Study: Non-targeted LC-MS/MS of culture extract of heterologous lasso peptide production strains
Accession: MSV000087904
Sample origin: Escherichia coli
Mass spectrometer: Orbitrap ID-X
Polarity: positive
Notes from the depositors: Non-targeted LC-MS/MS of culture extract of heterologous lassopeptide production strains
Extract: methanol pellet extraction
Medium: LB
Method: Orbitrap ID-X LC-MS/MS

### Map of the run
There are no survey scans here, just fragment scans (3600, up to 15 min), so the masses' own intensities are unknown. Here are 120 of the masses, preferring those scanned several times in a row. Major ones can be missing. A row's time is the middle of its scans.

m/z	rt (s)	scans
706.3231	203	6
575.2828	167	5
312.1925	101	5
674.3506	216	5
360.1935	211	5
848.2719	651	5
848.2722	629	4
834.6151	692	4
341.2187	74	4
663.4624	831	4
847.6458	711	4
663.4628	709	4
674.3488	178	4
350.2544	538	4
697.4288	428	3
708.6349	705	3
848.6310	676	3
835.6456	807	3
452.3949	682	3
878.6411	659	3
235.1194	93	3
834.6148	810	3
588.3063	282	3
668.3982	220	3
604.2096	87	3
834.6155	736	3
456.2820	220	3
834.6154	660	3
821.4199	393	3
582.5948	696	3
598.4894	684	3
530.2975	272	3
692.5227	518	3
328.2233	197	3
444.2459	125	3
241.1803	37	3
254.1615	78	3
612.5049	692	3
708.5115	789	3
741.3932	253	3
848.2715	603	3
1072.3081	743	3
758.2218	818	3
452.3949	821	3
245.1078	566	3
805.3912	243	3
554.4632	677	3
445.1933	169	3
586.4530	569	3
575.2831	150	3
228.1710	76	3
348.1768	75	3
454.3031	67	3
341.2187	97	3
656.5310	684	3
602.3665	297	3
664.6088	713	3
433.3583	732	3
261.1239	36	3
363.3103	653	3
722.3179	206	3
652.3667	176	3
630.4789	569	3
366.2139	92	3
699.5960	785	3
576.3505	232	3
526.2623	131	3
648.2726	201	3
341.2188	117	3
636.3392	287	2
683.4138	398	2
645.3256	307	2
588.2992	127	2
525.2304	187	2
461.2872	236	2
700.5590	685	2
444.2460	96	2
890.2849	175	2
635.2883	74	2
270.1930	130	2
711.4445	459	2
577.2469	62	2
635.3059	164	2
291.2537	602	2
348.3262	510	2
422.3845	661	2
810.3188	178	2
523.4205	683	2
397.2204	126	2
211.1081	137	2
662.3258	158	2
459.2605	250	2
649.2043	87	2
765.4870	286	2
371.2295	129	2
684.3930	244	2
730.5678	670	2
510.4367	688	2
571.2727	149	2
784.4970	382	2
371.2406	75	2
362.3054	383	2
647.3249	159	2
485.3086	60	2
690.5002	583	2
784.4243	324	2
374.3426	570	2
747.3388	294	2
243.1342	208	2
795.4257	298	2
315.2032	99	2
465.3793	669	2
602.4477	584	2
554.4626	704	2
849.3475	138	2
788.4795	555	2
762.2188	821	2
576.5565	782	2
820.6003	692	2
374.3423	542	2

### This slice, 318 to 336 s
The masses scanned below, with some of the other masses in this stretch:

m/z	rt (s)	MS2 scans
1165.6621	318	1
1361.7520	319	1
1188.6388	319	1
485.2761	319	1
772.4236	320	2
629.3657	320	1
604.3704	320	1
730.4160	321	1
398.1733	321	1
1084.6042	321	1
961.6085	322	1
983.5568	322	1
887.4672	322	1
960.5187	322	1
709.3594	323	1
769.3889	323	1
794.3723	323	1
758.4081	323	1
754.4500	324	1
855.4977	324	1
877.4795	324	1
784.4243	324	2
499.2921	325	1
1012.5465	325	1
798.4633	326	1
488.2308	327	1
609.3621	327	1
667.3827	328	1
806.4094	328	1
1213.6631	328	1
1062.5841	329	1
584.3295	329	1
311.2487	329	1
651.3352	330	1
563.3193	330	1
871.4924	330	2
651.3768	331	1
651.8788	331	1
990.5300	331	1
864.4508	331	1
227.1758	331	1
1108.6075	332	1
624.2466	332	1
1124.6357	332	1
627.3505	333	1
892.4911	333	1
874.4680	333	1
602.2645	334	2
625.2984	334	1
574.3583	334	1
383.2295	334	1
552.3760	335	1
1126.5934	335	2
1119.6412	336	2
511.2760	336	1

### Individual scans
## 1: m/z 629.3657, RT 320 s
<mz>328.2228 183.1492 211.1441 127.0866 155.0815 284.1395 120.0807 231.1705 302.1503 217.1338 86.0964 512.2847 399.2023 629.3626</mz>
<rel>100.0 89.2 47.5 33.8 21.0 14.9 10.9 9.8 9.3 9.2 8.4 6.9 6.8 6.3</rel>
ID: Assigned product ions: 328.2228 C16H30N3O4+, 211.1441 C11H19N2O2+, 183.1492 C10H19N2O+, 127.0866 C6H11N2O+. [M+H]+ of C32H48N6O7; a weak lead is CCC(C)C(NC(=O)C1CCCN1C(=O)C(Cc1ccccc1)NC(=O)C1CCCN1C(=O)CN)C(=O)NC(C(=O)O)C(C)C or something close to it. Class: Polypeptides.
Chance of each structure for C32H48N6O7 [M+H]+: CCC(C)C(NC(=O)C1CCCN1C(=O)C(Cc1ccccc1)NC(=O)C1CCCN1C(=O)CN)C(=O)NC(C(=O)O)C(C)C, p=0.42 | CC(C)CC(NC(=O)C1CCCN1C(=O)C(Cc1ccccc1)NC(=O)C1CCCN1C(=O)CN)C(=O)NC(C(=O)O)C(C)C (in silico), p=0.07 | none of these, p=0.51

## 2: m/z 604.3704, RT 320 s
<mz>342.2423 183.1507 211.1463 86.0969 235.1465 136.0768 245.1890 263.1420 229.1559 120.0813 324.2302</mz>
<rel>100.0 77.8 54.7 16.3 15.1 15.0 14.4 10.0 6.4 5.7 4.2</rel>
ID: Ion formula C31H50N5O7+; adduct and structure open. This scan alone may not settle the call.

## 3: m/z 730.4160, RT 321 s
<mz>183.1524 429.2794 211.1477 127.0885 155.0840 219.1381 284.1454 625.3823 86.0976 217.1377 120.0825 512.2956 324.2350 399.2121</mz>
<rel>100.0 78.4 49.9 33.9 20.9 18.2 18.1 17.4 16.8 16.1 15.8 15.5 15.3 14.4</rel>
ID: Likely formula C36H55N7O9 ([M+H]+, ion C36H56N7O9+). Class: Polypeptides.

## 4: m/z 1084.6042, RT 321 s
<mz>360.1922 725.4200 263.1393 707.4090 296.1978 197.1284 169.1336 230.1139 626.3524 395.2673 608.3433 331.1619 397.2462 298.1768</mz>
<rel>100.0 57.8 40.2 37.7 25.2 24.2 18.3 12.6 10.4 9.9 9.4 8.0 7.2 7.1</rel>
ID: [M+H]+ of C52H81N11O14; a weak lead is CC(C)C(NC(=O)C(NC(=O)C1CCCN1C(=O)C(NC(=O)C(CCC(N)=O)NC(=O)C(N)C(C)O)C(C)O)C(C)C)C(=O)NC(C(=O)N1CCCC1C(=O)N1CCCC1C(=O)NC(Cc1ccccc1)C(=O)O)C(C)C or something close to it. Class: Carboxylic acids and derivatives.
Chance of each structure for C52H81N11O14 [M+H]+: CC(C)C(NC(=O)C(NC(=O)C1CCCN1C(=O)C(NC(=O)C(CCC(N)=O)NC(=O)C(N)C(C)O)C(C)O)C(C)C)C(=O)NC(C(=O)N1CCCC1C(=O)N1CCCC1C(=O)NC(Cc1ccccc1)C(=O)O)C(C)C, p=0.15 | none of these, p=0.85

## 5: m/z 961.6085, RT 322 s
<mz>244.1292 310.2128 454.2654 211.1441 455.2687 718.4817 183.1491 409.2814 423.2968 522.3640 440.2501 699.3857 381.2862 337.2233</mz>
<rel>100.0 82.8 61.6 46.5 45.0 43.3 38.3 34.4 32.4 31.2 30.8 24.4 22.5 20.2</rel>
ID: No annotation.

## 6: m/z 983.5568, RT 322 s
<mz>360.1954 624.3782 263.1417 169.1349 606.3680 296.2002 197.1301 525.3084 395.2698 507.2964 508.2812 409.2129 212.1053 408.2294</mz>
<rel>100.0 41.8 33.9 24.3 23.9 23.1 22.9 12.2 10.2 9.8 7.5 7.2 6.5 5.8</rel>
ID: Assigned product ions: 395.2698 C25H35N2O2+, 296.2002 C20H26NO+. Likely formula C48H74N10O12 ([M+H]+, ion C48H75N10O12+). Class: Polypeptides.

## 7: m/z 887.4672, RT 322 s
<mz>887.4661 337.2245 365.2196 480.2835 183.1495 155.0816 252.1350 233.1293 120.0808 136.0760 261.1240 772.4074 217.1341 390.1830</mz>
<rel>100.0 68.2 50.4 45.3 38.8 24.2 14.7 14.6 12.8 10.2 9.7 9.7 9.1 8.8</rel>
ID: Likely formula C46H62N8O10 ([M+H]+, ion C46H63N8O10+). Class: Carboxylic acids and derivatives.

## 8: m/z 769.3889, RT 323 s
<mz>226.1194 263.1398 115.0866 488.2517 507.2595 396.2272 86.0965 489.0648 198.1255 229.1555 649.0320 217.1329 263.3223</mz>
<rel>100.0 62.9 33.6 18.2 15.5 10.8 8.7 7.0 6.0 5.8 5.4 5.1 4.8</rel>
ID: Assigned product ions: 396.2272 C23H30N3O3+, 263.1398 C14H19N2O3+, 229.1555 C11H21N2O3+, 226.1194 C10H16N3O3+, 115.0866 C5H11N2O+, 86.0965 C5H12N+. Ion formula probably C37H53N8O10+.

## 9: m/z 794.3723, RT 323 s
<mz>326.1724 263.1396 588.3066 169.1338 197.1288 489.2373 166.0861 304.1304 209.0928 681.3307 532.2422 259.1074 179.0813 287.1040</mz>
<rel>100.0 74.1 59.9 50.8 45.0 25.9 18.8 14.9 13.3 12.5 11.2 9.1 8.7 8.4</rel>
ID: Low-mass fragments fit 169.1338 C9H17N2O+.

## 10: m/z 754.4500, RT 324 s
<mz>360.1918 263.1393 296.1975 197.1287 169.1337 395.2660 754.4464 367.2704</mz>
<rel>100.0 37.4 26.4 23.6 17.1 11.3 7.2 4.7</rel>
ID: Likely formula C39H59N7O8 ([M+H]+, ion C39H60N7O8+). Class: Polypeptides.
Chance of each structure for C39H59N7O8 [M+H]+: CC(C)C(N)C(=O)N1CCCC1C(=O)NC(C(=O)NC(C(=O)N1CCCC1C(=O)N1CCCC1C(=O)NC(Cc1ccccc1)C(=O)O)C(C)C)C(C)C (in silico), p=0.12 | none of these, p=0.88

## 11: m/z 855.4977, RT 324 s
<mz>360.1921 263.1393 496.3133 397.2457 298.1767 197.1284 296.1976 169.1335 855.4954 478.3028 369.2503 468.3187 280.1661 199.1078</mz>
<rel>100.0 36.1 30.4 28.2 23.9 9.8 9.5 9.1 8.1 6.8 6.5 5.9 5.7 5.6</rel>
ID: [M+H]+ of C43H66N8O10; a weak lead is CC(C)C(NC(=O)C(NC(=O)C1CCCN1C(=O)C(N)C(C)O)C(C)C)C(=O)NC(C(=O)N1CCCC1C(=O)N1CCCC1C(=O)NC(Cc1ccccc1)C(=O)O)C(C)C or something close to it. Class: Polypeptides.

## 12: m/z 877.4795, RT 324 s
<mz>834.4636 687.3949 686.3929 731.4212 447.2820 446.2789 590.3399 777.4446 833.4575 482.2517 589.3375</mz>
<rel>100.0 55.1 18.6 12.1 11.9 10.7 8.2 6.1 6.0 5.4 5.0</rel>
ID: Comes out with scan 11, and together they fit one molecule, C43H66N8O10, as [M+H]+ there and [M+Na]+ here. So this ion is probably C43H66N8NaO10+.
Chance of each structure for C43H66N8O10 [M+Na]+: CC(C)C(NC(=O)C(NC(=O)C1CCCN1C(=O)C(N)C(C)O)C(C)C)C(=O)NC(C(=O)N1CCCC1C(=O)N1CCCC1C(=O)NC(Cc1ccccc1)C(=O)O)C(C)C, p=0.39 | none of these, p=0.61

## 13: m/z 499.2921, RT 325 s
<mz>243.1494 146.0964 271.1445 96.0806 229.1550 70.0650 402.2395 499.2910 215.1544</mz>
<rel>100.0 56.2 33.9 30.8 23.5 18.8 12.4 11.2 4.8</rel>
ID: Likely formula C27H38N4O5 ([M+H]+, ion C27H39N4O5+).

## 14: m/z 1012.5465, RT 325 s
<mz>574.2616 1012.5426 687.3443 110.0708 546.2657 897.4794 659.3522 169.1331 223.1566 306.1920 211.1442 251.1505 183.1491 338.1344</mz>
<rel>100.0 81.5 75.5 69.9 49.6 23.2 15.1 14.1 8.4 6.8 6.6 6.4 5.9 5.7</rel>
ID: Likely formula C48H73N11O13 ([M+H]+, ion C48H74N11O13+).

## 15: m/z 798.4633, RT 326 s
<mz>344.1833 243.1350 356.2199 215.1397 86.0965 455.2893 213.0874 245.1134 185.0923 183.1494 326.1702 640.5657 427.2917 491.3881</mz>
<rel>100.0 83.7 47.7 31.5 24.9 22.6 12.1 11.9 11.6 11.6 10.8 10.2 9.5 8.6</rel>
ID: Likely formula C37H63N7O12 ([M+H]+, ion C37H64N7O12+). This scan alone may not settle the call.

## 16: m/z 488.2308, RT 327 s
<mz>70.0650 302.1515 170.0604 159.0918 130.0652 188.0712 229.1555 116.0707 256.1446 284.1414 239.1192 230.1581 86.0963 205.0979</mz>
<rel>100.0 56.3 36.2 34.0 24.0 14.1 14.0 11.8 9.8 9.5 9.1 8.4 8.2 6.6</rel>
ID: [M+H]+ of C27H29N5O4; probably NC(Cc1c[nH]c2ccccc12)C(=O)N1CCCC1C(=O)NC(Cc1c[nH]c2ccccc12)C(=O)O or a near isomer.

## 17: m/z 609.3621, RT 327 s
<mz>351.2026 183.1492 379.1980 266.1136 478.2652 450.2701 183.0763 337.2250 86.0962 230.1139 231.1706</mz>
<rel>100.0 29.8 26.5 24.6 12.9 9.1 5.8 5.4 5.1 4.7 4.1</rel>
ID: Likely formula C29H48N6O8 ([M+H]+, ion C29H49N6O8+).

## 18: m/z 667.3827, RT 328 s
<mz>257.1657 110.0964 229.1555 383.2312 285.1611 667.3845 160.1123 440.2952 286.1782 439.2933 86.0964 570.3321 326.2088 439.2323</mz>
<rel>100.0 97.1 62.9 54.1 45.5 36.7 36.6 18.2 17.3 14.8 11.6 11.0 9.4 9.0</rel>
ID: Low-mass fragments fit 160.1123 C11H14N+, 110.0964 C7H12N+, 86.0964 C5H12N+.

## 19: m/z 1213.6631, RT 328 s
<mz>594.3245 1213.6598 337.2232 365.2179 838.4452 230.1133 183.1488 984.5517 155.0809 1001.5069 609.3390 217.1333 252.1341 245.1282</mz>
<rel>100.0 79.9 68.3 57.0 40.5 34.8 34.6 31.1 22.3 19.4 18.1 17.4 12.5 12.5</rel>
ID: Ion formula C61H89N12O14+; adduct and structure open.

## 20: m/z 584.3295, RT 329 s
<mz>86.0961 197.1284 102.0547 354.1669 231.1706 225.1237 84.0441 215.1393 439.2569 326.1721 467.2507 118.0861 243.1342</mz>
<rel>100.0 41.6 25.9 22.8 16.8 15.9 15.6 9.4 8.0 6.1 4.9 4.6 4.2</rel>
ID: Fragments: 354.1669 C16H24N3O6+, 197.1284 C10H17N2O2+, 102.0547 C4H8NO2+, 86.0961 C5H12N+. Likely formula C27H45N5O9 ([M+H]+, ion C27H46N5O9+).
Chance of each structure for C27H45N5O9 [M+H]+: CCC(C)C(NC(=O)C1CCC(=O)N1)C(=O)NC(CCC(=O)O)C(=O)NC(C(=O)NC(C(=O)O)C(C)C)C(C)CC (in silico), p=0.15 | none of these, p=0.85

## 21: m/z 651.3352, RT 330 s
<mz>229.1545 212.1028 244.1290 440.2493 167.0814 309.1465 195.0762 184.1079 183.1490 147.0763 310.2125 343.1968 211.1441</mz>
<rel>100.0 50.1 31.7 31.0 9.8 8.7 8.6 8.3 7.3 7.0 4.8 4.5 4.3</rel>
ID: Likely formula C30H46N6O10 ([M+H]+, ion C30H47N6O10+). This scan alone may not settle the call.

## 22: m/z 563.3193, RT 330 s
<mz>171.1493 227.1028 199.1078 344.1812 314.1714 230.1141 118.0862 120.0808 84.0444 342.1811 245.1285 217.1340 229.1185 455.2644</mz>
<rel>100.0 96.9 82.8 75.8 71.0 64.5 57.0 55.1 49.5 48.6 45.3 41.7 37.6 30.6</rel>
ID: Candidate ion formulas, none certain: C27H43N6O7+ 0.16. Low-mass fragments fit 171.1493 C9H19N2O+, 120.0808 C8H10N+, 118.0862 C5H12NO2+, 84.0444 C4H6NO+. Possible markers: 120.0808 (phenylalanine immonium), 84.0444 (glutamate or glutamine fragment).

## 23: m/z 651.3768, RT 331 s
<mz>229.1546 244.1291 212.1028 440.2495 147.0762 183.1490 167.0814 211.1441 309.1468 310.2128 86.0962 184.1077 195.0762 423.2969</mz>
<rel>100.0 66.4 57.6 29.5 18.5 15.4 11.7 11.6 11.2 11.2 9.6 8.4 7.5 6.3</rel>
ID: Low-mass fragments fit 167.0814 C8H11N2O2+, 147.0762 C5H11N2O3+, 86.0962 C5H12N+.

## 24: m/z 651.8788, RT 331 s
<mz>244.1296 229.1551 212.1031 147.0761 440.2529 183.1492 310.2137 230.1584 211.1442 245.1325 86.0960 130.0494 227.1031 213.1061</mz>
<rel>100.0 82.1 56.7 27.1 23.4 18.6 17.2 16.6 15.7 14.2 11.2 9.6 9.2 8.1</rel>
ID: Low-mass fragments fit 147.0761 C5H11N2O3+, 130.0494 C5H8NO3+, 86.0960 C5H12N+.

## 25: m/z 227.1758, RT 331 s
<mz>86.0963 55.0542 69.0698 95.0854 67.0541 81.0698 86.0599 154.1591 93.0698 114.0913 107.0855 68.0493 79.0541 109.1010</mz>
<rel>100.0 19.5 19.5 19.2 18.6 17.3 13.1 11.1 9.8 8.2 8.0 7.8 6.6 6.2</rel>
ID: Peaks explained: 86.0963 C5H12N+, 69.0698 C5H9+, 55.0542 C4H7+. Likely formula C12H22N2O2 ([M+H]+, ion C12H23N2O2+). Class: Carboxylic acids and derivatives.
Chance of each structure for C12H22N2O2 [M+H]+: Cyclo(L-leucyl-leucyl), CC(C)CC1NC(=O)C(CC(C)C)NC1=O, p=0.29 | Cyclo-(Leu-Ile), CCC(C)C1N=C(O)C(CC(C)C)N=C1O, p=0.04 | none of these, p=0.67

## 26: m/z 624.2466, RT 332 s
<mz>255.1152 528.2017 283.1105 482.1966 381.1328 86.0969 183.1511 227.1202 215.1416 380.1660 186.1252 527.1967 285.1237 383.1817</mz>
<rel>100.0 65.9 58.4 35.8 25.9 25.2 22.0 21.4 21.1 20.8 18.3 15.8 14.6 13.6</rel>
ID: Likely formula C29H39N5O7S ([M+Na]+, ion C29H39N5NaO7S+). This scan alone may not settle the call.
Chance of each structure for C29H39N5O7S [M+Na]+: CSCCC(NC(=O)C1CCC(=O)N1)C(=O)N1CCCC1C(=O)NC(Cc1ccccc1)C(=O)N1CCCC1C(=O)O (in silico), p=0.15 | none of these, p=0.85

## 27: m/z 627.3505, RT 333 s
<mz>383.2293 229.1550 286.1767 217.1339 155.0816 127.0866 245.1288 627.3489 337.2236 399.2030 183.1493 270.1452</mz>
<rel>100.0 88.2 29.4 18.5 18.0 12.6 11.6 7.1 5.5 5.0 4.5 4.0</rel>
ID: [M+H]+ of C32H46N6O7; probably Isoleucine, L-prolyl-phenylalanyl-prolylglycyl-prolyl-, CCC(C)C(NC(=O)C1CCCN1C(=O)CNC(=O)C1CCCN1C(=O)C(Cc1ccccc1)NC(=O)C1CCCN1)C(=O)O or a near isomer. Class: Polypeptides.

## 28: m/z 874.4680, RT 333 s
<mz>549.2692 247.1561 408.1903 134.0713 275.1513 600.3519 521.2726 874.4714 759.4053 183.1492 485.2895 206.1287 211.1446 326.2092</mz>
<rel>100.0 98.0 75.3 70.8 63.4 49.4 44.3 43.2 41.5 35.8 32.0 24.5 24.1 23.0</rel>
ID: Low-mass fragments fit 134.0713 C7H8N3+.

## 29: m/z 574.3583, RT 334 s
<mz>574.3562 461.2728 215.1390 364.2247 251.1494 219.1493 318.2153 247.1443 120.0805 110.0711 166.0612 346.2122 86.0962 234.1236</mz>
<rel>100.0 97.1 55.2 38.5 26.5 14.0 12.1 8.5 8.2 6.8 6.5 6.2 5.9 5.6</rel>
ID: Low-mass fragments fit 120.0805 C8H10N+, 110.0711 C5H8N3+, 86.0962 C5H12N+.

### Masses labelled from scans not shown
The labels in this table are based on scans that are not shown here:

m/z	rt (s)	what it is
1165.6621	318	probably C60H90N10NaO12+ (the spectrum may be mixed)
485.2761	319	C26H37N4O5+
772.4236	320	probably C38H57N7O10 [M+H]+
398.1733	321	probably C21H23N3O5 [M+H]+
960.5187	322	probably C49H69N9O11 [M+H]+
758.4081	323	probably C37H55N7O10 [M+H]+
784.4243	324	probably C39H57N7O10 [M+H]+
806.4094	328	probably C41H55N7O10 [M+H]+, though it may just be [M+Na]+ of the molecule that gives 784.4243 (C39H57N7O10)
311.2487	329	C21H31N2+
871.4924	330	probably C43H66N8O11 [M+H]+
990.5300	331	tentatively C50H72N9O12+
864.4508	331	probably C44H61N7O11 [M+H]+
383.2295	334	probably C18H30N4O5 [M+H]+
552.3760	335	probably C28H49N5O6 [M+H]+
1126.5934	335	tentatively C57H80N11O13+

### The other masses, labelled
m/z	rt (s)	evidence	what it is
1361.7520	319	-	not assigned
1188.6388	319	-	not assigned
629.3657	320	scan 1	tentatively CCC(C)C(NC(=O)C1CCCN1C(=O)C(Cc1ccccc1)NC(=O)C1CCCN1C(=O)CN)C(=O)NC(C(=O)O)C(C)C or an isomer, C32H48N6O7 [M+H]+
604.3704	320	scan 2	probably C31H50N5O7+
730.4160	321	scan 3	probably C36H55N7O9 [M+H]+
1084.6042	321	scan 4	tentatively CC(C)C(NC(=O)C(NC(=O)C1CCCN1C(=O)C(NC(=O)C(CCC(N)=O)NC(=O)C(N)C(C)O)C(C)O)C(C)C)C(=O)NC(C(=O)N1CCCC1C(=O)N1CCCC1C(=O)NC(Cc1ccccc1)C(=O)O)C(C)C or an isomer, C52H81N11O14 [M+H]+
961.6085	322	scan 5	not assigned
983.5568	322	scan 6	probably C48H74N10O12 [M+H]+
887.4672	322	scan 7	probably C46H62N8O10 [M+H]+
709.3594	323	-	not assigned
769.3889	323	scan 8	tentatively C37H53N8O10+
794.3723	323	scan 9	not assigned
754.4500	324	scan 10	probably C39H59N7O8 [M+H]+
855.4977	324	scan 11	tentatively CC(C)C(NC(=O)C(NC(=O)C1CCCN1C(=O)C(N)C(C)O)C(C)C)C(=O)NC(C(=O)N1CCCC1C(=O)N1CCCC1C(=O)NC(Cc1ccccc1)C(=O)O)C(C)C or an isomer, C43H66N8O10 [M+H]+
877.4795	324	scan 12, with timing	probably [M+Na]+ of the molecule that gives 855.4977 (C43H66N8O10)
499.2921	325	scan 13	probably C27H38N4O5 [M+H]+
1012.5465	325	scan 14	probably C48H73N11O13 [M+H]+
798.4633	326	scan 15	probably C37H63N7O12 [M+H]+
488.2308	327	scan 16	likely NC(Cc1c[nH]c2ccccc12)C(=O)N1CCCC1C(=O)NC(Cc1c[nH]c2ccccc12)C(=O)O or an isomer, C27H29N5O4 [M+H]+
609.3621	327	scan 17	probably C29H48N6O8 [M+H]+
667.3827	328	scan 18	not assigned
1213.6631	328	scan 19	C61H89N12O14+
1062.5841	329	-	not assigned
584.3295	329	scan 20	probably C27H45N5O9 [M+H]+
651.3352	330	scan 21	probably C30H46N6O10 [M+H]+
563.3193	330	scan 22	not assigned
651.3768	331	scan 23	not assigned
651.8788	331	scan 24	not assigned
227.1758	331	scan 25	probably C12H22N2O2 [M+H]+
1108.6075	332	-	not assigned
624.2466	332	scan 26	probably C29H39N5O7S [M+Na]+
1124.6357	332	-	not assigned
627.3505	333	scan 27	likely Isoleucine, L-prolyl-phenylalanyl-prolylglycyl-prolyl- or an isomer, C32H46N6O7 [M+H]+
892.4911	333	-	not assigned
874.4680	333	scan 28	not assigned
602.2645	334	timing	probably [M+H]+ of the molecule that gives 624.2466 (C29H39N5O7S)
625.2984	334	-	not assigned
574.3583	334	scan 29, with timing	probably [M+Na]+ of the molecule that gives 552.3760 (C28H49N5O6)
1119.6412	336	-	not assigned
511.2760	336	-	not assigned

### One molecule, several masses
- At 324 s, 2 masses probably come from one molecule, tentatively CC(C)C(NC(=O)C(NC(=O)C1CCCN1C(=O)C(N)C(C)O)C(C)C)C(=O)NC(C(=O)N1CCCC1C(=O)N1CCCC1C(=O)NC(Cc1ccccc1)C(=O)O)C(C)C or an isomer (C43H66N8O10): 855.4977 [M+H]+ and 877.4795 [M+Na]+.
- At 332 s, 2 masses probably come from one molecule, C29H39N5O7S: 624.2466 [M+Na]+ and 602.2645 [M+H]+.
- At 335 s, 2 masses probably come from one molecule, C28H49N5O6: 552.3760 [M+H]+ and 574.3583 [M+Na]+.